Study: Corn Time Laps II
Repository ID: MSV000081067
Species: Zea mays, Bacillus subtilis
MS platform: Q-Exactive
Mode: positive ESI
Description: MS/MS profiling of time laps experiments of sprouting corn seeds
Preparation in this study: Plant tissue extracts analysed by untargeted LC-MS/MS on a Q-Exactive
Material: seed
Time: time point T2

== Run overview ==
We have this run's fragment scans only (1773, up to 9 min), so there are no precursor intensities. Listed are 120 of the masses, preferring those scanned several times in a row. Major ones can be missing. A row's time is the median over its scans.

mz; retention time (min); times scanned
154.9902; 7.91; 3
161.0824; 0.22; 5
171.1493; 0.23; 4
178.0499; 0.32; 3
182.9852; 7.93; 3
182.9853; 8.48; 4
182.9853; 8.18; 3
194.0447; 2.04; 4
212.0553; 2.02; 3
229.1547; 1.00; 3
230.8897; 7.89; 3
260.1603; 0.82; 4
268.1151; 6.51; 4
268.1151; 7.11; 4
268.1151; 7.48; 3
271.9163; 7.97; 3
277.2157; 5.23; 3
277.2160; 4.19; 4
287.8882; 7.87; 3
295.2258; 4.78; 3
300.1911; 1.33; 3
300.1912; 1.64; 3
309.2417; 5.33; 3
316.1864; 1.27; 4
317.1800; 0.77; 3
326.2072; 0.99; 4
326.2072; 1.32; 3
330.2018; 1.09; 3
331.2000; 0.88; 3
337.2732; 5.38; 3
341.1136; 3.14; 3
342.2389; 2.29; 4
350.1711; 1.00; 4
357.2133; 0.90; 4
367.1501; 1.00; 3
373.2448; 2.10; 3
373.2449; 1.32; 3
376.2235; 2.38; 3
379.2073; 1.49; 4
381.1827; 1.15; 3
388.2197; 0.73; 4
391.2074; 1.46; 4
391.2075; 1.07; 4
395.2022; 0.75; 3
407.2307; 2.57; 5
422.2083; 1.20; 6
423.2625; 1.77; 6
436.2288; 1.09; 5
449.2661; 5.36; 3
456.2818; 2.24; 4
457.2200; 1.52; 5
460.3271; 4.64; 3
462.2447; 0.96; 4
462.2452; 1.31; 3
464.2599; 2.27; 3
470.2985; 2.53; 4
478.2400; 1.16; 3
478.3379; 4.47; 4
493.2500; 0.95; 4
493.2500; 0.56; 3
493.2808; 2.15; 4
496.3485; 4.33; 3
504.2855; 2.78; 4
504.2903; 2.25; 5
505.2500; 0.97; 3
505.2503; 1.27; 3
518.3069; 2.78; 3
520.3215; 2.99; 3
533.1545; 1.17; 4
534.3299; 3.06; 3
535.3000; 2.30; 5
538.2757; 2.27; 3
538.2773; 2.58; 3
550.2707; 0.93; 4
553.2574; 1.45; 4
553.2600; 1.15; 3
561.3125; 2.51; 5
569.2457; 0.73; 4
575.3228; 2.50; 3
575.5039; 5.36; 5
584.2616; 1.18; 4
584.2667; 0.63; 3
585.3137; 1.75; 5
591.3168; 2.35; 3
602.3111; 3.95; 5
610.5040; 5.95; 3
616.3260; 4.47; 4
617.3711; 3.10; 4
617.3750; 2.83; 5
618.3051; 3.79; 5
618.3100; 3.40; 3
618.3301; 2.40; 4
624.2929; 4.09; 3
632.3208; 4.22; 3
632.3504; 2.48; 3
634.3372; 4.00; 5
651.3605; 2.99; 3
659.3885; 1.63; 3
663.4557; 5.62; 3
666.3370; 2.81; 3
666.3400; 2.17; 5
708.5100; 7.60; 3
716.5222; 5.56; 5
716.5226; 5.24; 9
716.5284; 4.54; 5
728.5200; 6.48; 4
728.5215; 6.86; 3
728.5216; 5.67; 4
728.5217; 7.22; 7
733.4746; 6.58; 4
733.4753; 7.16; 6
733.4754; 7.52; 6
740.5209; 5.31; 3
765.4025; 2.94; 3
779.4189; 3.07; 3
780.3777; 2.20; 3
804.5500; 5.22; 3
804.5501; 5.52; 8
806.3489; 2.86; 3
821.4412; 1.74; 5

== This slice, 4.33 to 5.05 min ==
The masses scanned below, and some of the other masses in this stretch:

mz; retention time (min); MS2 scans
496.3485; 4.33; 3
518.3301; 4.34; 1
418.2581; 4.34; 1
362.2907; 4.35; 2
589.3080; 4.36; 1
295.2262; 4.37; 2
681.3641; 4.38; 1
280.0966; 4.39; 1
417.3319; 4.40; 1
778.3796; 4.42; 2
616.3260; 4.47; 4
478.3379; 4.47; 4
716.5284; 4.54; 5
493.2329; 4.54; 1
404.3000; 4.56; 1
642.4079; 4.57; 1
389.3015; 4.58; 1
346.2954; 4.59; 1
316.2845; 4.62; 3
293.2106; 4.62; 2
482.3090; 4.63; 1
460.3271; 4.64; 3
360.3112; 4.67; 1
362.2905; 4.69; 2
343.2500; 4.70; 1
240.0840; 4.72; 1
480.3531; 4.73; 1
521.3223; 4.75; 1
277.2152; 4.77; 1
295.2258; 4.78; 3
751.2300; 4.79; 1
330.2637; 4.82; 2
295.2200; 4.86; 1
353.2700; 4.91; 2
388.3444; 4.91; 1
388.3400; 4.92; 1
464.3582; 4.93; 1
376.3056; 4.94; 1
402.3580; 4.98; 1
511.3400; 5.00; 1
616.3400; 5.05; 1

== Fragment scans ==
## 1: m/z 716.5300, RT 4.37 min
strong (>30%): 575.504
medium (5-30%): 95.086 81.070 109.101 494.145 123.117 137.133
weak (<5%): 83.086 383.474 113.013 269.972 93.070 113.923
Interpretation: Fragments with one fitting formula: 137.133 C10H17+, 123.117 C9H15+, 109.101 C8H13+, 95.086 C7H11+, 81.070 C6H9+. Candidate ion formulas, none certain: C39H74NO10+ 0.48. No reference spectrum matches.

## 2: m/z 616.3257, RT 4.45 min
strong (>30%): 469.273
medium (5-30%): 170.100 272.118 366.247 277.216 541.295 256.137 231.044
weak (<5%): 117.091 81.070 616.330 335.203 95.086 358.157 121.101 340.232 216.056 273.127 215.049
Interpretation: Tentative composition C29H50N3O9S+. This scan alone may not settle the call.
Assigned peaks:
  170.100 C9H16NS+
  256.137 C13H22NO2S+
  272.118 C18H14N3+
  277.216 C18H29O2+
  469.273 C24H41N2O5S+
  541.295 C27H45N2O7S+ (C2H5NO2 lost)
  616.330 precursor

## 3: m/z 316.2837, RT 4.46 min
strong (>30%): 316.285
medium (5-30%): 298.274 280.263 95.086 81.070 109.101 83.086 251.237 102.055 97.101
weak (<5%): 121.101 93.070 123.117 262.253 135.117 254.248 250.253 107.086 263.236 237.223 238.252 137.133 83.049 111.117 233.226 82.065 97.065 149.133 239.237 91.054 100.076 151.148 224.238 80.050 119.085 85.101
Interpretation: Composition C18H38NO3+; not identified further.
Assigned peaks:
  80.050 C5H6N+
  81.070 C6H9+
  82.065 C5H8N+
  83.049 C5H7O+
  83.086 C6H11+
  85.101 C6H13+
  91.054 C7H7+
  93.070 C7H9+
  95.086 C7H11+
  97.065 C6H9O+
  97.101 C7H13+
  100.076 C5H10NO+
  102.055 C4H8NO2+
  107.086 C8H11+
  109.101 C8H13+
  111.117 C8H15+
  119.085 C9H11+
  121.101 C9H13+
  123.117 C9H15+
  135.117 C10H15+
  137.133 C10H17+
  149.133 C11H17+
  151.148 C11H19+
  224.238 C15H30N+ (C3H8O3 lost)
  233.226 C17H29+
  237.223 C16H29O+
  238.252 C16H32N+ (C2H6O3 lost)
  239.237 C16H31O+ (C2H7NO2 lost)
  250.253 C17H32N+
  251.237 C17H31O+
  254.248 C16H32NO+ (C2H6O2 lost)
  262.253 C18H32N+ (3 H2O lost)
  263.236 C18H31O+ (2 H2O + NH3 lost)
  280.263 C18H34NO+ (2 H2O lost)
  298.274 C18H36NO2+ (H2O lost)
  316.285 precursor

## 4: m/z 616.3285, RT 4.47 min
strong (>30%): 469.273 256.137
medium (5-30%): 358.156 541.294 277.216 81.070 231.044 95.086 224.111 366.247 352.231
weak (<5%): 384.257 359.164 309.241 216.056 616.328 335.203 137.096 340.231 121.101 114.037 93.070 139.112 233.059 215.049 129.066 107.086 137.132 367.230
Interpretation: Tentative composition C29H50N3O9S+. This scan alone may not settle the call.
Assigned peaks:
  81.070 C6H9+
  95.086 C7H11+
  224.111 C12H18NOS+
  256.137 C13H22NO2S+
  277.216 C18H29O2+
  358.156 C16H26N2O5S+•
  469.273 C24H41N2O5S+
  541.294 C27H45N2O7S+ (C2H5NO2 lost)
  616.328 precursor

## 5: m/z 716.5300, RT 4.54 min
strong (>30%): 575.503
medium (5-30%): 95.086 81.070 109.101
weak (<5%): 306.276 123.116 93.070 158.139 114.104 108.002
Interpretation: Fragments with one fitting formula: 109.101 C8H13+, 95.086 C7H11+, 81.070 C6H9+. Formula: undetermined. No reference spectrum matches.

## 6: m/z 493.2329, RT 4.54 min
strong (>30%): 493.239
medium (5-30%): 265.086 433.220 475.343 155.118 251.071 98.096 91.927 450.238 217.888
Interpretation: Fragments with one fitting formula: 155.118 C8H15N2O+, 98.096 C6H12N+. Formula: undetermined. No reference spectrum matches.

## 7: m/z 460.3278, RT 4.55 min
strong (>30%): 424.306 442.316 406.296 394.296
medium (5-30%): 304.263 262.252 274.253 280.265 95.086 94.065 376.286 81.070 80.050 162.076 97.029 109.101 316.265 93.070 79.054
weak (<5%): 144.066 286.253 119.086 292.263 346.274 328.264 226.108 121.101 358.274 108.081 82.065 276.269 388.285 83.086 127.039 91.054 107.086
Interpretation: Ion C24H46NO7+, likely [M+H]+ of C24H45NO7; structure open.
Assigned peaks:
  79.054 C6H7+
  80.050 C5H6N+
  81.070 C6H9+
  93.070 C7H9+
  94.065 C6H8N+
  95.086 C7H11+
  97.029 C5H5O2+
  109.101 C8H13+
  119.086 C9H11+
  144.066 C6H10NO3+
  162.076 C6H12NO4+
  262.252 C18H32N+
  280.265 C18H34NO+
  292.263 C19H34NO+
  316.265 C21H34NO+
  328.264 C22H34NO+
  346.274 C22H36NO2+
  376.286 C23H38NO3+
  394.296 C23H40NO4+
  406.296 C24H40NO4+ (3 H2O lost)
  424.306 C24H42NO5+ (2 H2O lost)
  442.316 C24H44NO6+ (H2O lost)

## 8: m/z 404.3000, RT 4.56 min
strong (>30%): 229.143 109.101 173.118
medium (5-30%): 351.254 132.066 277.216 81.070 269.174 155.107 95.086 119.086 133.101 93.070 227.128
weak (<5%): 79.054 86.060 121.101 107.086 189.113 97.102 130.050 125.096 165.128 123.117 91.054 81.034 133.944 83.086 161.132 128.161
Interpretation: Ion C21H42NO6+, likely [M+NH4]+ of C21H38O6; structure open.
Assigned peaks:
  79.054 C6H7+
  81.070 C6H9+
  93.070 C7H9+
  95.086 C7H11+
  109.101 C8H13+
  119.086 C9H11+
  121.101 C9H13+
  133.101 C10H13+
  155.107 C9H15O2+
  173.118 C9H17O3+
  229.143 C12H21O4+
  277.216 C18H29O2+
  351.254 C21H35O4+ (2 H2O + NH3 lost)

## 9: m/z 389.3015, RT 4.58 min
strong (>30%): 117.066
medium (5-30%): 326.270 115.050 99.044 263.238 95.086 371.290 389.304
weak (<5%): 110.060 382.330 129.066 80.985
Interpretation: Tentative composition C20H41N2O5+.
Assigned peaks:
  95.086 C7H11+
  99.044 C5H7O2+
  110.060 C6H8NO+
  115.050 C4H7N2O2+
  117.066 C4H9N2O2+
  129.066 C5H9N2O2+
  263.238 C18H31O+
  326.270 C19H36NO3+ (CH5NO2 lost)
  371.290 C20H39N2O4+ (H2O lost)
  389.304 precursor

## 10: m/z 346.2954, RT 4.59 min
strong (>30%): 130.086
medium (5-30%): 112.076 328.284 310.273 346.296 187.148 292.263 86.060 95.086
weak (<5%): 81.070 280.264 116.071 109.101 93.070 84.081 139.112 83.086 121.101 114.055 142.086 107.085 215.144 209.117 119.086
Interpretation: Ion C19H40NO4+, likely [M+H]+ of C19H39NO4; structure open.
Assigned peaks:
  81.070 C6H9+
  86.060 C4H8NO+
  95.086 C7H11+
  112.076 C6H10NO+
  116.071 C5H10NO2+
  130.086 C6H12NO2+
  187.148 C14H19+
  280.264 C18H34NO+
  292.263 C19H34NO+ (3 H2O lost)
  310.273 C19H36NO2+ (2 H2O lost)
  328.284 C19H38NO3+ (H2O lost)
  346.296 precursor

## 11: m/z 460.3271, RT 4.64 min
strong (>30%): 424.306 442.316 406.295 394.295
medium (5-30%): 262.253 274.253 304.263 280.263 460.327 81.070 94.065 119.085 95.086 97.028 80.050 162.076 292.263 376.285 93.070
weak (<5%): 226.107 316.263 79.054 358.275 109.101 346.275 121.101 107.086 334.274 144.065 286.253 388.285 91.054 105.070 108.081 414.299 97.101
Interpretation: Ion C24H46NO7+, likely [M+H]+ of C24H45NO7; structure open.
Assigned peaks:
  79.054 C6H7+
  80.050 C5H6N+
  81.070 C6H9+
  93.070 C7H9+
  94.065 C6H8N+
  95.086 C7H11+
  97.028 C5H5O2+
  119.085 C9H11+
  162.076 C6H12NO4+
  226.107 C11H16NO4+
  262.253 C18H32N+
  280.263 C18H34NO+
  292.263 C19H34NO+
  316.263 C21H34NO+
  358.275 C23H36NO2+
  376.285 C23H38NO3+
  394.295 C23H40NO4+
  406.295 C24H40NO4+ (3 H2O lost)
  424.306 C24H42NO5+ (2 H2O lost)
  442.316 C24H44NO6+ (H2O lost)
  460.327 precursor

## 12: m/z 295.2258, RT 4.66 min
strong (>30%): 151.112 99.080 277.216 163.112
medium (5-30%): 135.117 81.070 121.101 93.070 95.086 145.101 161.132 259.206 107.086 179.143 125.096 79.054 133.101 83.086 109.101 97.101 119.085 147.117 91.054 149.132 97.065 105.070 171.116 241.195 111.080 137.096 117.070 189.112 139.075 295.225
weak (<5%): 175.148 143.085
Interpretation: Tentatively the lipid FA 18:3;O (C18H30O3, [M+H]+).
Assigned peaks:
  79.054 C6H7+
  81.070 C6H9+
  83.086 C6H11+
  91.054 C7H7+
  93.070 C7H9+
  95.086 C7H11+
  97.065 C6H9O+
  97.101 C7H13+
  99.080 C6H11O+
  105.070 C8H9+
  107.086 C8H11+
  109.101 C8H13+
  111.080 C7H11O+
  117.070 C9H9+
  119.085 C9H11+
  121.101 C9H13+
  125.096 C8H13O+
  133.101 C10H13+
  135.117 C10H15+
  137.096 C9H13O+
  139.075 C8H11O2+
  143.085 C11H11+
  145.101 C11H13+
  147.117 C11H15+
  149.132 C11H17+
  151.112 C10H15O+
  161.132 C12H17+
  163.112 C11H15O+
  175.148 C13H19+
  179.143 C12H19O+
  241.195 C18H25+ (3 H2O lost)
  259.206 C18H27O+ (2 H2O lost)
  277.216 C18H29O2+ (H2O lost)
  295.225 precursor

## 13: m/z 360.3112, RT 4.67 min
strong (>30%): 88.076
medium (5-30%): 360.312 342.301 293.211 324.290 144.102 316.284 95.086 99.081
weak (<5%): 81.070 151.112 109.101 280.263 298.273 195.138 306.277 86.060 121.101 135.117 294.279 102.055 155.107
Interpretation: Tentative composition C20H42NO4+.
Assigned peaks:
  81.070 C6H9+
  88.076 C4H10NO+
  95.086 C7H11+
  99.081 C6H11O+
  109.101 C8H13+
  144.102 C7H14NO2+
  151.112 C10H15O+
  316.284 C18H38NO3+ (C2H4O lost)
  324.290 C20H38NO2+ (2 H2O lost)
  342.301 C20H40NO3+ (H2O lost)
  360.312 precursor

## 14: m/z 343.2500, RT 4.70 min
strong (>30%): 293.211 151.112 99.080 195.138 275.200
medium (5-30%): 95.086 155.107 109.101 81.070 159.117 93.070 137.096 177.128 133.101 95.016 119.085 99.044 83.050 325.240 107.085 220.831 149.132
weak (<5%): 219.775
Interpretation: Ion C19H35O5+, likely [M+H]+ of C19H34O5; structure open.
Assigned peaks:
  81.070 C6H9+
  83.050 C5H7O+
  93.070 C7H9+
  95.086 C7H11+
  99.044 C5H7O2+
  99.080 C6H11O+
  107.085 C8H11+
  109.101 C8H13+
  119.085 C9H11+
  133.101 C10H13+
  137.096 C9H13O+
  149.132 C11H17+
  151.112 C10H15O+
  155.107 C9H15O2+
  159.117 C12H15+
  177.128 C12H17O+
  195.138 C12H19O2+
  275.200 C18H27O2+
  293.211 C18H29O3+

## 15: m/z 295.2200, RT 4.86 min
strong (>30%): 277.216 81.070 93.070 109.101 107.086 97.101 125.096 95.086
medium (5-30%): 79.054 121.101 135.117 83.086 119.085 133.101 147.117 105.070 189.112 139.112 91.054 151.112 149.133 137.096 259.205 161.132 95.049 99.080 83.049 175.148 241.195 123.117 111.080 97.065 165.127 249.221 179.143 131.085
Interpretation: Fragments with one fitting formula: 161.132 C12H17+, 149.133 C11H17+, 147.117 C11H15+, 135.117 C10H15+, 133.101 C10H13+, 123.117 C9H15+, 121.101 C9H13+, 119.085 C9H11+, 109.101 C8H13+, 107.086 C8H11+, 105.070 C8H9+, 97.101 C7H13+, 95.086 C7H11+, 93.070 C7H9+, 91.054 C7H7+, 83.086 C6H11+, 81.070 C6H9+, 79.054 C6H7+. Formula: undetermined. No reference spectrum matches.

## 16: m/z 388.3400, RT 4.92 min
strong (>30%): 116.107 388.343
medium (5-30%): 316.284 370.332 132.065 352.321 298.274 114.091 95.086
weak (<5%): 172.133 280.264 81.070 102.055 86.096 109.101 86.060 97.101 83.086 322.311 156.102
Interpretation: Tentative composition C22H46NO4+.
Assigned peaks:
  81.070 C6H9+
  95.086 C7H11+
  114.091 C6H12NO+
  116.107 C6H14NO+
  132.065 C5H10NO3+
  172.133 C9H18NO2+
  298.274 C18H36NO2+ (C4H10O2 lost)
  316.284 C18H38NO3+ (C4H8O lost)
  352.321 C22H42NO2+ (2 H2O lost)
  370.332 C22H44NO3+ (H2O lost)
  388.343 precursor

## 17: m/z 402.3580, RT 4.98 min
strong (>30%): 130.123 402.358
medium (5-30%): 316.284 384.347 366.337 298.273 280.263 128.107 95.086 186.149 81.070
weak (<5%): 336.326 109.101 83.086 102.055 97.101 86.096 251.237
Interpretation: Ion C23H48NO4+, likely [M+H]+ of C23H47NO4; structure open.
Assigned peaks:
  81.070 C6H9+
  95.086 C7H11+
  128.107 C7H14NO+
  130.123 C7H16NO+
  186.149 C10H20NO2+
  298.273 C18H36NO2+
  316.284 C18H38NO3+ (C5H10O lost)
  366.337 C23H44NO2+ (2 H2O lost)
  384.347 C23H46NO3+ (H2O lost)
  402.358 precursor

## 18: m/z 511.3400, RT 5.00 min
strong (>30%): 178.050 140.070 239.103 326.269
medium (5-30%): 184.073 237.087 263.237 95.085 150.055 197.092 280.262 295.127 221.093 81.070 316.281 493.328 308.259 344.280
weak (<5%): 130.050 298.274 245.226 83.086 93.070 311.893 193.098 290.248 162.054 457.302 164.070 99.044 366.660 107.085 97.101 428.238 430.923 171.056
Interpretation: Fragments with one fitting formula: 95.085 C7H11+, 81.070 C6H9+. Formula: undetermined. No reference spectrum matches.

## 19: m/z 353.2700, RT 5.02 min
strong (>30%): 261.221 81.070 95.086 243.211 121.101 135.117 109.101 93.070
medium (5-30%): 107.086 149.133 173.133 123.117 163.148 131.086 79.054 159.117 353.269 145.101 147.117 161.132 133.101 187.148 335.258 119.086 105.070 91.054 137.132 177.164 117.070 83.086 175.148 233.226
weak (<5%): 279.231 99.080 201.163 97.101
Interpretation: Tentatively the lipid MG 18:3 (C21H36O4, [M+H]+).
Assigned peaks:
  79.054 C6H7+
  81.070 C6H9+
  83.086 C6H11+
  91.054 C7H7+
  93.070 C7H9+
  95.086 C7H11+
  99.080 C6H11O+
  105.070 C8H9+
  107.086 C8H11+
  109.101 C8H13+
  117.070 C9H9+
  119.086 C9H11+
  121.101 C9H13+
  123.117 C9H15+
  131.086 C10H11+
  133.101 C10H13+
  135.117 C10H15+
  137.132 C10H17+
  145.101 C11H13+
  147.117 C11H15+
  149.133 C11H17+
  159.117 C12H15+
  161.132 C12H17+
  163.148 C12H19+
  173.133 C13H17+
  175.148 C13H19+
  177.164 C13H21+
  187.148 C14H19+
  233.226 C17H29+
  243.211 C18H27+
  261.221 C18H29O+ (C3H8O3 lost)
  279.231 C18H31O2+ (C3H6O2 lost)
  335.258 C21H35O3+ (H2O lost)
  353.269 precursor

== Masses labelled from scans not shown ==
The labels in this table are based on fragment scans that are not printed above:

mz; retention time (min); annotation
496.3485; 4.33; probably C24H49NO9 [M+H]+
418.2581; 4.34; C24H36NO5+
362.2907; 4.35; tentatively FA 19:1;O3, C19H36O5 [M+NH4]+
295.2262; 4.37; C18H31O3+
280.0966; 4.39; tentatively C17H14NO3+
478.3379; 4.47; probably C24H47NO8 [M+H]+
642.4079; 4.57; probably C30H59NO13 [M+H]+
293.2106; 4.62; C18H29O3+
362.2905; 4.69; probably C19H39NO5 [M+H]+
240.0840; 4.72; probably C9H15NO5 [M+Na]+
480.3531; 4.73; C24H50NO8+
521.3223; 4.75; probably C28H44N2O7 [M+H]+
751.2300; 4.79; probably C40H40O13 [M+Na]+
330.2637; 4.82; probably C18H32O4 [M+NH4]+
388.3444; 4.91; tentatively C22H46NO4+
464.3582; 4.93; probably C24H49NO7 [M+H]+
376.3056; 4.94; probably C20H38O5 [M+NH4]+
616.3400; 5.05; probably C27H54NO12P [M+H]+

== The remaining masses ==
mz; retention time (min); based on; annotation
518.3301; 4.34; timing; probably [M+Na]+ of the molecule that gives 496.3485 (C24H49NO9)
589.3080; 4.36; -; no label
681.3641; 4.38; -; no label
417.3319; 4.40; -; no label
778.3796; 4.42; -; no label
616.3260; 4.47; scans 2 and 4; tentatively C29H50N3O9S+
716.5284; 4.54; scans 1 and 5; no label
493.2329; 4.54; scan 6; no label
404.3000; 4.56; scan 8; probably C21H38O6 [M+NH4]+
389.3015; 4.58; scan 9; tentatively C20H41N2O5+
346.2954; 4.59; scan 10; probably C19H39NO4 [M+H]+
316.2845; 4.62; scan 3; C18H38NO3+
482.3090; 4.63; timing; probably [M+Na]+ of the molecule that gives 460.3271 (C24H45NO7)
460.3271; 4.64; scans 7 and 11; probably C24H45NO7 [M+H]+
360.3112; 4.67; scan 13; tentatively C20H42NO4+
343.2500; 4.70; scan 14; probably C19H34O5 [M+H]+
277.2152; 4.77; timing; probably [M+H-H2O]+ of the molecule that gives 295.2258 (tentatively FA 18:3;O)
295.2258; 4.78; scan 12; tentatively FA 18:3;O, C18H30O3 [M+H]+
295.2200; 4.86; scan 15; no label
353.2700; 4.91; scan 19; tentatively MG 18:3, C21H36O4 [M+H]+
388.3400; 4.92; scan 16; tentatively C22H46NO4+
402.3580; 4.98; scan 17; probably C23H47NO4 [M+H]+
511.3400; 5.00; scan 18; no label

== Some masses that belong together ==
- At 4.33 min, 2 masses probably come from one molecule, C24H49NO9: 496.3485 [M+H]+ and 518.3301 [M+Na]+.
- At 4.64 min, 2 masses probably come from one molecule, C24H45NO7: 460.3271 [M+H]+ and 482.3090 [M+Na]+.
- At 4.78 min, 2 masses probably come from one molecule, tentatively FA 18:3;O (C18H30O3): 295.2258 [M+H]+ and 277.2152 [M+H-H2O]+.